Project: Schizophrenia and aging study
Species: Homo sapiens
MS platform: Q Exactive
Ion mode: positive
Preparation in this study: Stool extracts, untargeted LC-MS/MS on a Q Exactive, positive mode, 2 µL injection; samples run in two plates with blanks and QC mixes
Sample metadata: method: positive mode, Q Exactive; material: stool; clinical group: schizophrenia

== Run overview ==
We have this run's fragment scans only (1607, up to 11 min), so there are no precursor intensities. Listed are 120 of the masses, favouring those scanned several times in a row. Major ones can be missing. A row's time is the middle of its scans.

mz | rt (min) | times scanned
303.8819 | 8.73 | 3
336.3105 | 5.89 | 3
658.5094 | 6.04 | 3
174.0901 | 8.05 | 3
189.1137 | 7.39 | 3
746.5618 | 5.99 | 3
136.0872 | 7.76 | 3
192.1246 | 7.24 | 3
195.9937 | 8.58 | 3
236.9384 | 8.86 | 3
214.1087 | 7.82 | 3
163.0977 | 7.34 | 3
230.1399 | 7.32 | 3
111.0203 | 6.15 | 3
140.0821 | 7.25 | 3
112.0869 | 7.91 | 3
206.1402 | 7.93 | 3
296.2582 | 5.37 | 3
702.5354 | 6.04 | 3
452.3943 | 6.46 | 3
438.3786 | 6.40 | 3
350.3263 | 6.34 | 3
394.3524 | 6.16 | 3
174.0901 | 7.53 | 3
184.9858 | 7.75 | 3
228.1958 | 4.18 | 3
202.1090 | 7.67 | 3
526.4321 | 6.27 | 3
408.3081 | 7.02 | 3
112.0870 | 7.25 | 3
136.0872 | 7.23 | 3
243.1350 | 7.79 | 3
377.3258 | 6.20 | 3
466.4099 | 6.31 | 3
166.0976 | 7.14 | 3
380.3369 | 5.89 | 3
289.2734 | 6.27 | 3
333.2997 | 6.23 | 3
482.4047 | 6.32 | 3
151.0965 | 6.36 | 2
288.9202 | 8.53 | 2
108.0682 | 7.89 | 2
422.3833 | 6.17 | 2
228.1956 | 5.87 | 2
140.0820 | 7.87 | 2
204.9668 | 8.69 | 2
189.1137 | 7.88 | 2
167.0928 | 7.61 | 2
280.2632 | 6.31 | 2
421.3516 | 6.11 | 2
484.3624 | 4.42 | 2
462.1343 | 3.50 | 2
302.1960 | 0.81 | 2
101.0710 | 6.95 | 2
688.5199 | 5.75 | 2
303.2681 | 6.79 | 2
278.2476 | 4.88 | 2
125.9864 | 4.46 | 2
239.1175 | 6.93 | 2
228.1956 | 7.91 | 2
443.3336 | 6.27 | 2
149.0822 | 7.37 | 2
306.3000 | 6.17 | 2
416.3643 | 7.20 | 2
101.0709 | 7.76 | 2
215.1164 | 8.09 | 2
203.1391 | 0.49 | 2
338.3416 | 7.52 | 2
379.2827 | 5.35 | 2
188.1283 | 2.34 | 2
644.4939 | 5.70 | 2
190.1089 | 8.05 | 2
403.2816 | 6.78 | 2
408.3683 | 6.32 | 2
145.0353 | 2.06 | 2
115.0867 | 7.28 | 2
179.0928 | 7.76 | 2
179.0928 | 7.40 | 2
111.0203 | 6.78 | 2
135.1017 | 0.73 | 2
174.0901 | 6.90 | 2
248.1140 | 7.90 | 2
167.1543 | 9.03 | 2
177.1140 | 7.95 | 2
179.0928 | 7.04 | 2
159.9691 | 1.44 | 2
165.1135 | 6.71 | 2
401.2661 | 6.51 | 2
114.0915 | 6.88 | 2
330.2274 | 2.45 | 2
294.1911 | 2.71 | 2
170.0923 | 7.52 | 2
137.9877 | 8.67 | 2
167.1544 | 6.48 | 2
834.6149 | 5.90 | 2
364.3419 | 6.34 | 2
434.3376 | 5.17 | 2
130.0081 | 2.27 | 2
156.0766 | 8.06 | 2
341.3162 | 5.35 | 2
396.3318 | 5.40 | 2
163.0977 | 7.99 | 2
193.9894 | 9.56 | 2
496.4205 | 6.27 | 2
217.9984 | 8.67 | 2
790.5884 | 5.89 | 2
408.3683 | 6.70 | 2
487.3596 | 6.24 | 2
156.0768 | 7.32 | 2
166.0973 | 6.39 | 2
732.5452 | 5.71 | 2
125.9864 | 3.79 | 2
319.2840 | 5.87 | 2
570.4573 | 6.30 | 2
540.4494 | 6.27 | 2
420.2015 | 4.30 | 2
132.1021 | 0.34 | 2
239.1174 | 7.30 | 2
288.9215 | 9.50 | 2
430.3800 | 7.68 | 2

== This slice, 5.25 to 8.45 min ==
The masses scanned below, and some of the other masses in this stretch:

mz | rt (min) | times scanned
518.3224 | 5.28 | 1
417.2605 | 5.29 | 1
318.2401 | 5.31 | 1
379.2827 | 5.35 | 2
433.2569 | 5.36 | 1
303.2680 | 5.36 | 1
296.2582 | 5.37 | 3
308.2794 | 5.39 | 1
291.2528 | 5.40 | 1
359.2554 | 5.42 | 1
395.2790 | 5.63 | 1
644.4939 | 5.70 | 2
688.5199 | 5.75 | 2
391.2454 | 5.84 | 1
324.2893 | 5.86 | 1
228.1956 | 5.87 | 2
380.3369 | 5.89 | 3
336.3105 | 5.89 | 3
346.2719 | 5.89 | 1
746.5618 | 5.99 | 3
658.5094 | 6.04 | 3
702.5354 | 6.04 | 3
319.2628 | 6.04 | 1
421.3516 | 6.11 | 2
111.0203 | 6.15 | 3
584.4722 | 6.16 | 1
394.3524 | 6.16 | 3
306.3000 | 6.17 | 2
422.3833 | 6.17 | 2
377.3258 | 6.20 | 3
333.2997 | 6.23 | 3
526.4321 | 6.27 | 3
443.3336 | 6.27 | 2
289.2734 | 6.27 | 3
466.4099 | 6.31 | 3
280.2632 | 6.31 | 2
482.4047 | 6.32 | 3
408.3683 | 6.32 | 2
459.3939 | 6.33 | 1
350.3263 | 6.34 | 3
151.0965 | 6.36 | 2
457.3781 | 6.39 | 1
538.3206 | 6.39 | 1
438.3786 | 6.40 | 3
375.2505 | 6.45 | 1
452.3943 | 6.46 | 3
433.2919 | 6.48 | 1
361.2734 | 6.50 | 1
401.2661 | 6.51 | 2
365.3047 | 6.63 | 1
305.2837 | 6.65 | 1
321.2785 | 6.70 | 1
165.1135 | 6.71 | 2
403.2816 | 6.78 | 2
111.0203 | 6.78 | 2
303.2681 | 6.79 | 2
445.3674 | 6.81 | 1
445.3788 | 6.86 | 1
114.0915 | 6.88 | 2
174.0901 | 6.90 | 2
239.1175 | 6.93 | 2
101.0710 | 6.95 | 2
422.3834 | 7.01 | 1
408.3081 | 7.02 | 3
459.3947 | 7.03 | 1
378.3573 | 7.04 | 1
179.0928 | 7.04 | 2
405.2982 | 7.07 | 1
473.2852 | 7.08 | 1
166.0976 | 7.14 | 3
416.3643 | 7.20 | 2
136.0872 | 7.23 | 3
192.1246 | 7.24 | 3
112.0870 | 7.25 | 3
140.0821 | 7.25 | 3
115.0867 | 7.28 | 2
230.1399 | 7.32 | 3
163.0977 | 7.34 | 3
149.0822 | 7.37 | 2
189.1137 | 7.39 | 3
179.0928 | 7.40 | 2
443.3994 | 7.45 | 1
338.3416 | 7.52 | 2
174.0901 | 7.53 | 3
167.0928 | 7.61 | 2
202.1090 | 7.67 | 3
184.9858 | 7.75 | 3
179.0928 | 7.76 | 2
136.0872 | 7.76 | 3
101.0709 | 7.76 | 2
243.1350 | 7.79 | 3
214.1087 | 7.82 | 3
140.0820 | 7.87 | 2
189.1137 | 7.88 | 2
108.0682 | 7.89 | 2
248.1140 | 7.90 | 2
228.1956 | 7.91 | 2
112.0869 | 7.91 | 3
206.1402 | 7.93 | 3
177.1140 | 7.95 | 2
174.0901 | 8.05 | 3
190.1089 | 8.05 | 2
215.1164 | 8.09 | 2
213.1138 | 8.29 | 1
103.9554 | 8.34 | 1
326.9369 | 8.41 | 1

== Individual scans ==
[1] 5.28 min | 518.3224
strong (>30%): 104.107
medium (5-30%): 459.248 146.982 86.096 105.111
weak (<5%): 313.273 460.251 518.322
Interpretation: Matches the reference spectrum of LPC 16:0: C24H50NO7P, ion [M+Na]+.
Assigned peaks:
m/z 518.322 C24H50NNaO7P+ precursor
m/z 459.248 C21H41NaO7P+ loss of C3H9N
m/z 313.273 C19H37O3+
m/z 146.982 C2H5NaO4P+
m/z 104.107 C5H14NO+
m/z 86.096 C5H12N+

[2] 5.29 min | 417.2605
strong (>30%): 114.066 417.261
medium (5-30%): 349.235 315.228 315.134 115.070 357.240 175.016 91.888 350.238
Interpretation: Ion formula C23H38NaO5+; adduct and structure open. This scan alone may not settle the call.

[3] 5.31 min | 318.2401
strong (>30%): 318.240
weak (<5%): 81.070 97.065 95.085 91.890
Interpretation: Ion formula C18H33NNaO2+; adduct and structure open. Another ion of the same compound would help confirm this.
Assigned peaks:
m/z 318.240 C18H33NNaO2+ precursor
m/z 97.065 C6H9O+
m/z 95.085 C7H11+
m/z 81.070 C6H9+

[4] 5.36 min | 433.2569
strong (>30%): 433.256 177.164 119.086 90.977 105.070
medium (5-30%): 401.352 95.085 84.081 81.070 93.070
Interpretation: Low-mass fragments fit 119.086 C9H11+, 105.070 C8H9+, 95.085 C7H11+, 93.070 C7H9+, 84.081 C5H10N+, 81.070 C6H9+. Often a marker: 84.081 (lysine or pipecolate immonium); isomers are possible. No confident formula. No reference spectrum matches.

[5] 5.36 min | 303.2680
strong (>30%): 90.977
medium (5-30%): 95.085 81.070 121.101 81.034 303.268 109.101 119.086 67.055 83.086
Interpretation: Ion formula C21H35O+; adduct and structure open. Some main peaks are unassigned, so the spectrum may be mixed.

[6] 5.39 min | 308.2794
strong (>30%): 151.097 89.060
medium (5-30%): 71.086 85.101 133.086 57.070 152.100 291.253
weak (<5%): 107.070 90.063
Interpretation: Ion C16H38NO4+, likely [M+NH4]+ of C16H34O4; structure open. Likely class: Organooxygen compounds.
Assigned peaks:
m/z 291.253 C16H35O4+ loss of NH3
m/z 151.097 C6H15O4+
m/z 107.070 C4H11O3+
m/z 85.101 C6H13+
m/z 71.086 C5H11+
m/z 57.070 C4H9+
Structure candidates for C16H34O4 [M+NH4]+, most likely first:
49% 2-[2-(2-decoxyethoxy)ethoxy]ethanol, CCCCCCCCCCOCCOCCOCCO
14% 2-[2-[2-(8-methylnonoxy)ethoxy]ethoxy]ethanol, CC(C)CCCCCCCOCCOCCOCCO
6% 2-[2-[2-(3-methylnonoxy)ethoxy]ethoxy]ethanol, CCCCCCC(C)CCOCCOCCOCCO
4% 2-[2-[2-(7-methylnonoxy)ethoxy]ethoxy]ethanol, CCC(C)CCCCCCOCCOCCOCCO
27% other

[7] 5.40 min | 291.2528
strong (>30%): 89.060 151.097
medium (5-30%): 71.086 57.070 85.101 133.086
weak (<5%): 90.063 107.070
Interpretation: Comes out with scan 6, and together they fit one molecule, C16H34O4, as [M+NH4]+ there and [M+H]+ here. Tentatively 2-[2-(2-decoxyethoxy)ethoxy]ethanol, CCCCCCCCCCOCCOCCOCCO or a related isomer (C16H34O4, [M+H]+). Likely class: Organooxygen compounds.
Assigned peaks:
m/z 151.097 C6H15O4+
m/z 107.070 C4H11O3+
m/z 85.101 C6H13+
m/z 71.086 C5H11+
m/z 57.070 C4H9+

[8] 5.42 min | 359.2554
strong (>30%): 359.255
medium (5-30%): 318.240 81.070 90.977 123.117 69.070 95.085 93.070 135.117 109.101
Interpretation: Low-mass fragments fit 135.117 C10H15+, 123.117 C9H15+, 109.101 C8H13+, 95.085 C7H11+, 93.070 C7H9+, 81.070 C6H9+, 69.070 C5H9+. No confident formula. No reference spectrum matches.

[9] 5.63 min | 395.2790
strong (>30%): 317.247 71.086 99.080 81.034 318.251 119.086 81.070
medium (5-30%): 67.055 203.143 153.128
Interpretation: Ion C23H39O5+, likely [M+H]+ of C23H38O5; structure open. Another ion of the same compound would help confirm this.
Assigned peaks:
m/z 317.247 C21H33O2+ loss of C2H6O3
m/z 203.143 C14H19O+
m/z 153.128 C10H17O+
m/z 119.086 C9H11+
m/z 99.080 C6H11O+
m/z 81.070 C6H9+
m/z 81.034 C5H5O+
m/z 71.086 C5H11+
m/z 67.055 C5H7+

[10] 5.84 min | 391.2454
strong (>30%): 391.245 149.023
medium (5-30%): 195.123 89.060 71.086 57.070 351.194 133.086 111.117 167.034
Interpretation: Best ion formula, uncertain: C21H36NaO5+. Another ion of the same compound would help confirm this.
Assigned peaks:
m/z 391.245 C21H36NaO5+ precursor
m/z 195.123 C8H19O5+
m/z 167.034 C8H7O4+
m/z 149.023 C8H5O3+
m/z 111.117 C8H15+
m/z 71.086 C5H11+
m/z 57.070 C4H9+

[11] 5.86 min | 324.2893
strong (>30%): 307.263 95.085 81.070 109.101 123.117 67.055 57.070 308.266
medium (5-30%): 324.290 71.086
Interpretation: Ion C20H38NO2+, likely [M+NH4]+ of C20H34O2; structure open.
Assigned peaks:
m/z 324.290 C20H38NO2+ precursor
m/z 307.263 C20H35O2+ loss of NH3
m/z 123.117 C9H15+
m/z 109.101 C8H13+
m/z 95.085 C7H11+
m/z 81.070 C6H9+
m/z 71.086 C5H11+
m/z 67.055 C5H7+
m/z 57.070 C4H9+

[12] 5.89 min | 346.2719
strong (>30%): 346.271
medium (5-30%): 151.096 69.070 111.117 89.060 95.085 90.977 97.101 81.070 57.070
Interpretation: Tentatively the lipid NAE 18:2 (C20H37NO2, [M+Na]+). Another ion of the same compound would help confirm this.
Assigned peaks:
m/z 346.271 C20H37NNaO2+ precursor
m/z 111.117 C8H15+
m/z 97.101 C7H13+
m/z 95.085 C7H11+
m/z 81.070 C6H9+
m/z 69.070 C5H9+
m/z 57.070 C4H9+

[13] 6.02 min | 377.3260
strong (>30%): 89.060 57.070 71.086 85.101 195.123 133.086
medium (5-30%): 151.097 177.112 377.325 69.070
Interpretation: Tentatively 2-[2-[2-(2-tridecoxyethoxy)ethoxy]ethoxy]ethanol, CCCCCCCCCCCCCOCCOCCOCCOCCO or a related isomer (C21H44O5, [M+H]+). Likely class: Organooxygen compounds.
Assigned peaks:
m/z 377.325 C21H45O5+ precursor
m/z 195.123 C8H19O5+
m/z 151.097 C6H15O4+
m/z 85.101 C6H13+
m/z 71.086 C5H11+
m/z 69.070 C5H9+
m/z 57.070 C4H9+

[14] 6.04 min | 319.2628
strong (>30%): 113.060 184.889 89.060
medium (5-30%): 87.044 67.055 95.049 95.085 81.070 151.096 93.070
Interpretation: Ion C21H35O2+, likely [M+H]+ of C21H34O2; structure open.
Assigned peaks:
m/z 113.060 C6H9O2+
m/z 95.085 C7H11+
m/z 95.049 C6H7O+
m/z 93.070 C7H9+
m/z 87.044 C4H7O2+
m/z 81.070 C6H9+
m/z 67.055 C5H7+

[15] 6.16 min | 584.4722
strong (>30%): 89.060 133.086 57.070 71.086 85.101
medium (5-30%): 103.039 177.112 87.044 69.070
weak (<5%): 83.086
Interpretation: Tentatively CCCCCCCCCCCCCCOCCOCCOCCOCCOCCOCCOCCOCCO or a related isomer (C30H62O9, [M+NH4]+).
Assigned peaks:
m/z 177.112 C8H17O4+
m/z 133.086 C6H13O3+
m/z 103.039 C4H7O3+
m/z 89.060 C4H9O2+
m/z 87.044 C4H7O2+
m/z 85.101 C6H13+
m/z 83.086 C6H11+
m/z 71.086 C5H11+
m/z 69.070 C5H9+
m/z 57.070 C4H9+

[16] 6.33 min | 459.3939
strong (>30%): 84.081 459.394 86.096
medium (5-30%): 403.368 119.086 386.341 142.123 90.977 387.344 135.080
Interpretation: Ion C29H51N2O2+, likely [M+H]+ of C29H50N2O2; structure open.
Assigned peaks:
m/z 459.394 C29H51N2O2+ precursor
m/z 403.368 C26H47N2O+ loss of C3H4O
m/z 386.341 C26H44NO+ loss of C3H7NO
m/z 142.123 C8H16NO+
m/z 135.080 C9H11O+
m/z 119.086 C9H11+
m/z 86.096 C5H12N+
m/z 84.081 C5H10N+
Structure candidates for C29H50N2O2 [M+H]+, most likely first:
8% CC12CC(N3CCCCC3)C(O)CC1CCC1C2CCC2(C)C(O)C(N3CCCCC3)CC12
5% CC(CCC(=O)NCCCCCN)C1CCC2C3CCC4CC(=O)CCC4(C)C3CCC12C (in silico)
87% other

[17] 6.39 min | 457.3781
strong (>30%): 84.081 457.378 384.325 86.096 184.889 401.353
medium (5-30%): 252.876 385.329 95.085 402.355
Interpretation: Best ion formula, uncertain: C29H49N2O2+.
Assigned peaks:
m/z 457.378 C29H49N2O2+ precursor
m/z 401.353 C26H45N2O+ loss of C3H4O
m/z 384.325 C26H42NO+ loss of C3H7NO
m/z 95.085 C7H11+
m/z 86.096 C5H12N+
m/z 84.081 C5H10N+

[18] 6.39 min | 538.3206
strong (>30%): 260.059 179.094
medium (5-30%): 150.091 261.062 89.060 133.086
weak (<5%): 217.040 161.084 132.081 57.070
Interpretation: Low-mass fragments fit 150.091 C9H12NO+, 133.086 C6H13O3+, 89.060 C4H9O2+. No confident formula. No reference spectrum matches.

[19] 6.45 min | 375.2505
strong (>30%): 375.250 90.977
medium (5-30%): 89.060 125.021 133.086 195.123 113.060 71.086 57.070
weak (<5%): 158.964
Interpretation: Best ion formula, uncertain: C21H36NaO4+. Another ion of the same compound would help confirm this.
Assigned peaks:
m/z 375.250 C21H36NaO4+ precursor
m/z 125.021 C4H6NaO3+
m/z 113.060 C6H9O2+
m/z 71.086 C5H11+
m/z 57.070 C4H9+

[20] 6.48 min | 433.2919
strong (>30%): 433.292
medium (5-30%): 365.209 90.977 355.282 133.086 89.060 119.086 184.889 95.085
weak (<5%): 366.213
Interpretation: Best ion formula, uncertain: C24H42NaO5+. Another ion of the same compound would help confirm this.

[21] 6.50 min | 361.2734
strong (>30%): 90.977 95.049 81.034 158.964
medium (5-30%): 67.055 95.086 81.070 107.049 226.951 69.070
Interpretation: Ion formula C23H37O3+; adduct and structure open.
Assigned peaks:
m/z 107.049 C7H7O+
m/z 95.086 C7H11+
m/z 95.049 C6H7O+
m/z 81.070 C6H9+
m/z 81.034 C5H5O+
m/z 69.070 C5H9+
m/z 67.055 C5H7+

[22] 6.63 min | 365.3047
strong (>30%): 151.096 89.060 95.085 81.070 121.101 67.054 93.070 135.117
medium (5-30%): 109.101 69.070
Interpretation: Ion formula C23H41O3+; adduct and structure open.
Assigned peaks:
m/z 135.117 C10H15+
m/z 121.101 C9H13+
m/z 109.101 C8H13+
m/z 95.085 C7H11+
m/z 93.070 C7H9+
m/z 81.070 C6H9+
m/z 69.070 C5H9+
m/z 67.054 C5H7+

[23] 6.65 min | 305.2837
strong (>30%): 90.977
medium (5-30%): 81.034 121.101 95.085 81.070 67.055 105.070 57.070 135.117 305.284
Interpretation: Ion formula C21H37O+; adduct and structure open.
Assigned peaks:
m/z 305.284 C21H37O+ precursor
m/z 135.117 C10H15+
m/z 121.101 C9H13+
m/z 105.070 C8H9+
m/z 95.085 C7H11+
m/z 81.070 C6H9+
m/z 81.034 C5H5O+
m/z 67.055 C5H7+
m/z 57.070 C4H9+

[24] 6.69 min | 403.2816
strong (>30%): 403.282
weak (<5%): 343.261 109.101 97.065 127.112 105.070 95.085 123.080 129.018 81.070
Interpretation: Best ion formula, uncertain: C23H40NaO4+.
Assigned peaks:
m/z 403.282 C23H40NaO4+ precursor
m/z 343.261 C21H36NaO2+ loss of C2H4O2
m/z 129.018 C5H5O4+
m/z 127.112 C8H15O+
m/z 123.080 C8H11O+
m/z 109.101 C8H13+
m/z 105.070 C8H9+
m/z 97.065 C6H9O+
m/z 95.085 C7H11+
m/z 81.070 C6H9+
Structure candidates for C23H40O4 [M+Na]+, most likely first:
13% Persin, CCCCCC=CCC=CCCCCCCCC(=O)CC(O)COC(C)=O
87% other

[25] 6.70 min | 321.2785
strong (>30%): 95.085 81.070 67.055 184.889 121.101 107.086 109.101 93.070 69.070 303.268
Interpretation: Tentatively the lipid FA 20:2;O methyl ester (C21H38O3, [M+H-H2O]+).
Assigned peaks:
m/z 303.268 C21H35O+ loss of H2O
m/z 121.101 C9H13+
m/z 109.101 C8H13+
m/z 107.086 C8H11+
m/z 95.085 C7H11+
m/z 93.070 C7H9+
m/z 81.070 C6H9+
m/z 69.070 C5H9+
m/z 67.055 C5H7+

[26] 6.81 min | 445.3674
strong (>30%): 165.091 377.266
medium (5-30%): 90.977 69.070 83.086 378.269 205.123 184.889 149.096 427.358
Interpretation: Ion C29H49O3+, likely [M+H]+ of C29H48O3; structure open. Likely class: Prenol lipids.
Assigned peaks:
m/z 427.358 C29H47O2+ loss of H2O
m/z 205.123 C13H17O2+
m/z 165.091 C10H13O2+
m/z 149.096 C10H13O+
m/z 83.086 C6H11+
m/z 69.070 C5H9+

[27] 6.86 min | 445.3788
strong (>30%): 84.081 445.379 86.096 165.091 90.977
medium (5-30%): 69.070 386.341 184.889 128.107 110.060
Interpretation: Best ion formula, uncertain: C28H49N2O2+.
Assigned peaks:
m/z 445.379 C28H49N2O2+ precursor
m/z 386.341 C26H44NO+ loss of C2H5NO
m/z 165.091 C10H13O2+
m/z 128.107 C7H14NO+
m/z 110.060 C6H8NO+
m/z 86.096 C5H12N+
m/z 84.081 C5H10N+
m/z 69.070 C5H9+

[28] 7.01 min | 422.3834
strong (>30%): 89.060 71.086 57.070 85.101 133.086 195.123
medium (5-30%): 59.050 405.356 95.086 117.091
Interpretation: Tentatively 2-[2-[2-(2-pentadecoxyethoxy)ethoxy]ethoxy]ethanol, CCCCCCCCCCCCCCCOCCOCCOCCOCCO or a related isomer (C23H48O5, [M+NH4]+).
Assigned peaks:
m/z 405.356 C23H49O5+ loss of NH3
m/z 195.123 C8H19O5+
m/z 117.091 C6H13O2+
m/z 95.086 C7H11+
m/z 85.101 C6H13+
m/z 71.086 C5H11+
m/z 59.050 C3H7O+
m/z 57.070 C4H9+
Structure candidates for C23H48O5 [M+NH4]+, most likely first:
38% 2-[2-[2-(2-pentadecoxyethoxy)ethoxy]ethoxy]ethanol, CCCCCCCCCCCCCCCOCCOCCOCCOCCO
62% other

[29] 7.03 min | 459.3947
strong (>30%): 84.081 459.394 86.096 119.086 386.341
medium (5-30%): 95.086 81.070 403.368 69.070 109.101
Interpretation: Best ion formula, uncertain: C29H51N2O2+.
Assigned peaks:
m/z 459.394 C29H51N2O2+ precursor
m/z 403.368 C26H47N2O+ loss of C3H4O
m/z 386.341 C26H44NO+ loss of C3H7NO
m/z 119.086 C9H11+
m/z 109.101 C8H13+
m/z 95.086 C7H11+
m/z 86.096 C5H12N+
m/z 84.081 C5H10N+
m/z 81.070 C6H9+
m/z 69.070 C5H9+

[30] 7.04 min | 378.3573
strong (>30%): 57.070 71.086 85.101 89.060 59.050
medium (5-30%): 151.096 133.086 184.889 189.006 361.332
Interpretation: Tentatively 2-[2-(2-pentadecoxyethoxy)ethoxy]ethanol, CCCCCCCCCCCCCCCOCCOCCOCCO or a related isomer (C21H44O4, [M+NH4]+).
Assigned peaks:
m/z 361.332 C21H45O4+ loss of NH3
m/z 151.096 C6H15O4+
m/z 85.101 C6H13+
m/z 71.086 C5H11+
m/z 59.050 C3H7O+
m/z 57.070 C4H9+
Structure candidates for C21H44O4 [M+NH4]+, most likely first:
29% 2-[2-(2-pentadecoxyethoxy)ethoxy]ethanol, CCCCCCCCCCCCCCCOCCOCCOCCO
71% other

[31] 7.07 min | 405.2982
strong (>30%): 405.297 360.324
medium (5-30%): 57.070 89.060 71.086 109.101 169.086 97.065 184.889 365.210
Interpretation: Low-mass fragments fit 169.086 C9H13O3+, 109.101 C8H13+, 97.065 C6H9O+, 89.060 C4H9O2+, 71.086 C5H11+, 57.070 C4H9+. Often a marker: 89.060 (polyethylene glycol unit); isomers are possible. No confident formula. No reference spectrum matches.

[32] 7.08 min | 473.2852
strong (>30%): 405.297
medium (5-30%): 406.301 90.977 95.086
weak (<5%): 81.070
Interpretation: Low-mass fragments fit 95.086 C7H11+. Tentative formulas, best first: C23H41N2O8+, score 0.17. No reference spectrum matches.

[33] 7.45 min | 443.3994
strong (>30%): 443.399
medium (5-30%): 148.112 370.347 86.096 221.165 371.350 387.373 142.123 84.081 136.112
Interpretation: Best ion formula, uncertain: C29H51N2O+.
Assigned peaks:
m/z 443.399 C29H51N2O+ precursor
m/z 387.373 C26H47N2+ loss of C3H4O
m/z 370.347 C26H44N+ loss of C3H7NO
m/z 221.165 C13H21N2O+
m/z 148.112 C10H14N+
m/z 142.123 C8H16NO+
m/z 136.112 C9H14N+
m/z 86.096 C5H12N+
m/z 84.081 C5H10N+

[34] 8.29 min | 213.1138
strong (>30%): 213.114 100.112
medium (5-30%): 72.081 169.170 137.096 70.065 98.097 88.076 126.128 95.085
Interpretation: Reads as inorganic or metal-containing ion. This scan alone may not settle the call.

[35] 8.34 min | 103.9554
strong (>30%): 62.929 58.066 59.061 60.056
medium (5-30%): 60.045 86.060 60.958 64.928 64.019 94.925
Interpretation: No confident formula. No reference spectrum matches.

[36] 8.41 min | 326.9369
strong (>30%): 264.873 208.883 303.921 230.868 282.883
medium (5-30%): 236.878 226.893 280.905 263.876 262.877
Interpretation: Reads as inorganic or metal-containing ion.

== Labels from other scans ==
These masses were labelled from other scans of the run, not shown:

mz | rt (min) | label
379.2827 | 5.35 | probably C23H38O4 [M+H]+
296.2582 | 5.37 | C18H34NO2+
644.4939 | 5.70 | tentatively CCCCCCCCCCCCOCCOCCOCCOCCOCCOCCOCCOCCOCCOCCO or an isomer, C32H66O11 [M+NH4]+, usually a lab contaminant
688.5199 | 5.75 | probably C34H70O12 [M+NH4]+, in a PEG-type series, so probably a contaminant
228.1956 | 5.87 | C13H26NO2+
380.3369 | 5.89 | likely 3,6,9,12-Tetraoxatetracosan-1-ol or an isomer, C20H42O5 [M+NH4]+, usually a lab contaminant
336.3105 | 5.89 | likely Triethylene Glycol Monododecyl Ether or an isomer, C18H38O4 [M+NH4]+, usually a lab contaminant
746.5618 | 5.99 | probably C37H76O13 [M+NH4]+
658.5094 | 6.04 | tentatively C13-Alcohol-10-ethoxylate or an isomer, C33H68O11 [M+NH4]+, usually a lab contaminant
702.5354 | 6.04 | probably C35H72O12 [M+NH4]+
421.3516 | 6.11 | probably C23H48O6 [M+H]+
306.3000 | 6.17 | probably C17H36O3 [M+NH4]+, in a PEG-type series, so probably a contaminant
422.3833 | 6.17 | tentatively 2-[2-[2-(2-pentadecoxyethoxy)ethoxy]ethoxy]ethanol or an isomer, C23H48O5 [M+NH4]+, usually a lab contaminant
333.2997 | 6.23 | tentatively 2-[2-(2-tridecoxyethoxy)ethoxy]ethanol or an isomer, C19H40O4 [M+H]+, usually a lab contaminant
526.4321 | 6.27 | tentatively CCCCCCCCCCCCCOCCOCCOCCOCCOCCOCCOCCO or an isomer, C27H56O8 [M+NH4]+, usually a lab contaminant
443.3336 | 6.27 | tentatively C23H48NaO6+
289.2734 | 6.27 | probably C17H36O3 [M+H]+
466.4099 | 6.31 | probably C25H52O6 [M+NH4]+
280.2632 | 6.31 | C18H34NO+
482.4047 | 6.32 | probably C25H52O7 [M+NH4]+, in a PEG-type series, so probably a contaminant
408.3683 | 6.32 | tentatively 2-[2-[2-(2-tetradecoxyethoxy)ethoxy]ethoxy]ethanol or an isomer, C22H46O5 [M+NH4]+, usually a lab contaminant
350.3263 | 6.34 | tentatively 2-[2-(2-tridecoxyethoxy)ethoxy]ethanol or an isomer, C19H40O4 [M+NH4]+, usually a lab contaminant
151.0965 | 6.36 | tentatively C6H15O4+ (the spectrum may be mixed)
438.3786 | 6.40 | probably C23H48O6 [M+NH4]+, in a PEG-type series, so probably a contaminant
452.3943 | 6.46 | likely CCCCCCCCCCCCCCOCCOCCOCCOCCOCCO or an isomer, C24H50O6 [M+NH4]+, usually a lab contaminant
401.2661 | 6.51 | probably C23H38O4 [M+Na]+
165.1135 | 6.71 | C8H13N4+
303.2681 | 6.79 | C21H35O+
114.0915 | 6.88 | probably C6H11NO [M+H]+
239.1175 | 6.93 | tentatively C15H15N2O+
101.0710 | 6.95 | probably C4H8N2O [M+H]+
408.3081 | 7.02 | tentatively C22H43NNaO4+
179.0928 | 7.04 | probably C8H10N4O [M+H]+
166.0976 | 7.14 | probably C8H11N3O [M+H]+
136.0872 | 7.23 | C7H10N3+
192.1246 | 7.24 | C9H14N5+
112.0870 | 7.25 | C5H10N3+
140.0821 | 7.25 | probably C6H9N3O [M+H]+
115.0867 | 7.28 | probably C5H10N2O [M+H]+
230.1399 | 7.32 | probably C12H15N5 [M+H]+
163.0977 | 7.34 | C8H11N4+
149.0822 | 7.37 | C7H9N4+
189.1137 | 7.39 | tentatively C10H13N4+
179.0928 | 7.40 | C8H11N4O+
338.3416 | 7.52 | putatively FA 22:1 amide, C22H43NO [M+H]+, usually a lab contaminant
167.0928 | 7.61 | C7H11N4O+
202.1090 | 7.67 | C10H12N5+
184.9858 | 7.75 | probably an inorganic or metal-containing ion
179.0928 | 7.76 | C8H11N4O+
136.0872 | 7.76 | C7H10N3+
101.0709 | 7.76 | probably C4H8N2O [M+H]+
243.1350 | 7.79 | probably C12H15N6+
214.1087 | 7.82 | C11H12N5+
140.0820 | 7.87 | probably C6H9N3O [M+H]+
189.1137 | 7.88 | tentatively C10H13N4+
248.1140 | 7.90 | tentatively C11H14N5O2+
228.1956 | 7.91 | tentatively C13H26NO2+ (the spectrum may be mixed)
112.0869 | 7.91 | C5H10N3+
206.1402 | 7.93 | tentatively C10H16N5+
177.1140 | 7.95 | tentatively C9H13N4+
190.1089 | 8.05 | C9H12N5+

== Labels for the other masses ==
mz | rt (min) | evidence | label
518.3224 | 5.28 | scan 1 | putatively LPC 16:0, C24H50NO7P [M+Na]+
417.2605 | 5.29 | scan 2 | probably C23H38NaO5+
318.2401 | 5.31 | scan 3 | probably C18H33NNaO2+
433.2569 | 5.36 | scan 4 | unknown
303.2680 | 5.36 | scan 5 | probably C21H35O+ (the spectrum may be mixed)
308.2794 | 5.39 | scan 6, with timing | probably [M+NH4]+ of the molecule that gives 291.2528 (tentatively 2-[2-(2-decoxyethoxy)ethoxy]ethanol or an isomer), usually a lab contaminant
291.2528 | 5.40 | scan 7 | tentatively 2-[2-(2-decoxyethoxy)ethoxy]ethanol or an isomer, C16H34O4 [M+H]+, usually a lab contaminant
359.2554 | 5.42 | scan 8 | unknown
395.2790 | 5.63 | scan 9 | probably C23H38O5 [M+H]+
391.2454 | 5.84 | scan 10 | tentatively C21H36NaO5+
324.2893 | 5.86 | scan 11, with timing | probably [M+H]+ of the molecule that gives 346.2719 (tentatively NAE 18:2)
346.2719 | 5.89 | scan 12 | tentatively NAE 18:2, C20H37NO2 [M+Na]+
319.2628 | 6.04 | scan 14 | probably C21H34O2 [M+H]+
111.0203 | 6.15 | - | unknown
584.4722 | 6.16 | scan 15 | tentatively CCCCCCCCCCCCCCOCCOCCOCCOCCOCCOCCOCCOCCO or an isomer, C30H62O9 [M+NH4]+, usually a lab contaminant
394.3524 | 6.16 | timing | probably [M+NH4]+ of the molecule that gives 377.3258 (C21H44O5), usually a lab contaminant
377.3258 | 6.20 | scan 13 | tentatively 2-[2-[2-(2-tridecoxyethoxy)ethoxy]ethoxy]ethanol or an isomer, C21H44O5 [M+H]+, usually a lab contaminant
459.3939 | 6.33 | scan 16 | probably C29H50N2O2 [M+H]+
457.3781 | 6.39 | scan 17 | tentatively C29H49N2O2+
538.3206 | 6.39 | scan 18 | unknown
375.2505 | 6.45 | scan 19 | tentatively C21H36NaO4+
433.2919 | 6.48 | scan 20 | tentatively C24H42NaO5+
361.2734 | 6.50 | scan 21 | C23H37O3+
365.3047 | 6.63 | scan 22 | C23H41O3+
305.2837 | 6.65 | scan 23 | C21H37O+
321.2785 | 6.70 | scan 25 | tentatively FA 20:2;O methyl ester, C21H38O3 [M+H-H2O]+
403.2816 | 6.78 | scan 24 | tentatively C23H40NaO4+
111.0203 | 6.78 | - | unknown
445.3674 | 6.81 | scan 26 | probably C29H48O3 [M+H]+
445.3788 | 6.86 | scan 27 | tentatively C28H49N2O2+
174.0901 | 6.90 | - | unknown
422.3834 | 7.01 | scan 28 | tentatively 2-[2-[2-(2-pentadecoxyethoxy)ethoxy]ethoxy]ethanol or an isomer, C23H48O5 [M+NH4]+, usually a lab contaminant
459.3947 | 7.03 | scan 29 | tentatively C29H51N2O2+
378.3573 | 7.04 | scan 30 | tentatively 2-[2-(2-pentadecoxyethoxy)ethoxy]ethanol or an isomer, C21H44O4 [M+NH4]+, usually a lab contaminant
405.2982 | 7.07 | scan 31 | unknown
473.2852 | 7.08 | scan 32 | unknown
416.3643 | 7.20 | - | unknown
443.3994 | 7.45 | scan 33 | tentatively C29H51N2O+
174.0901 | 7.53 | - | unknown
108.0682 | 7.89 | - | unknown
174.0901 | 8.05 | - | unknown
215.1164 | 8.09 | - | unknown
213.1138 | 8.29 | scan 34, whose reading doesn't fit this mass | unknown
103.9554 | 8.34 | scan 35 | unknown
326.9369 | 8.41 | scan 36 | probably an inorganic or metal-containing ion

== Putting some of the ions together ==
- At 5.40 min, 2 masses probably come from one molecule, tentatively 2-[2-(2-decoxyethoxy)ethoxy]ethanol or an isomer (C16H34O4), usually a lab contaminant: 291.2528 [M+H]+ and 308.2794 [M+NH4]+.
- At 5.89 min, 2 masses probably come from one molecule, tentatively NAE 18:2 (C20H37NO2): 346.2719 [M+Na]+ and 324.2893 [M+H]+.
- At 6.20 min, 2 masses probably come from one molecule, tentatively 2-[2-[2-(2-tridecoxyethoxy)ethoxy]ethoxy]ethanol or an isomer (C21H44O5), usually a lab contaminant: 377.3258 [M+H]+ and 394.3524 [M+NH4]+.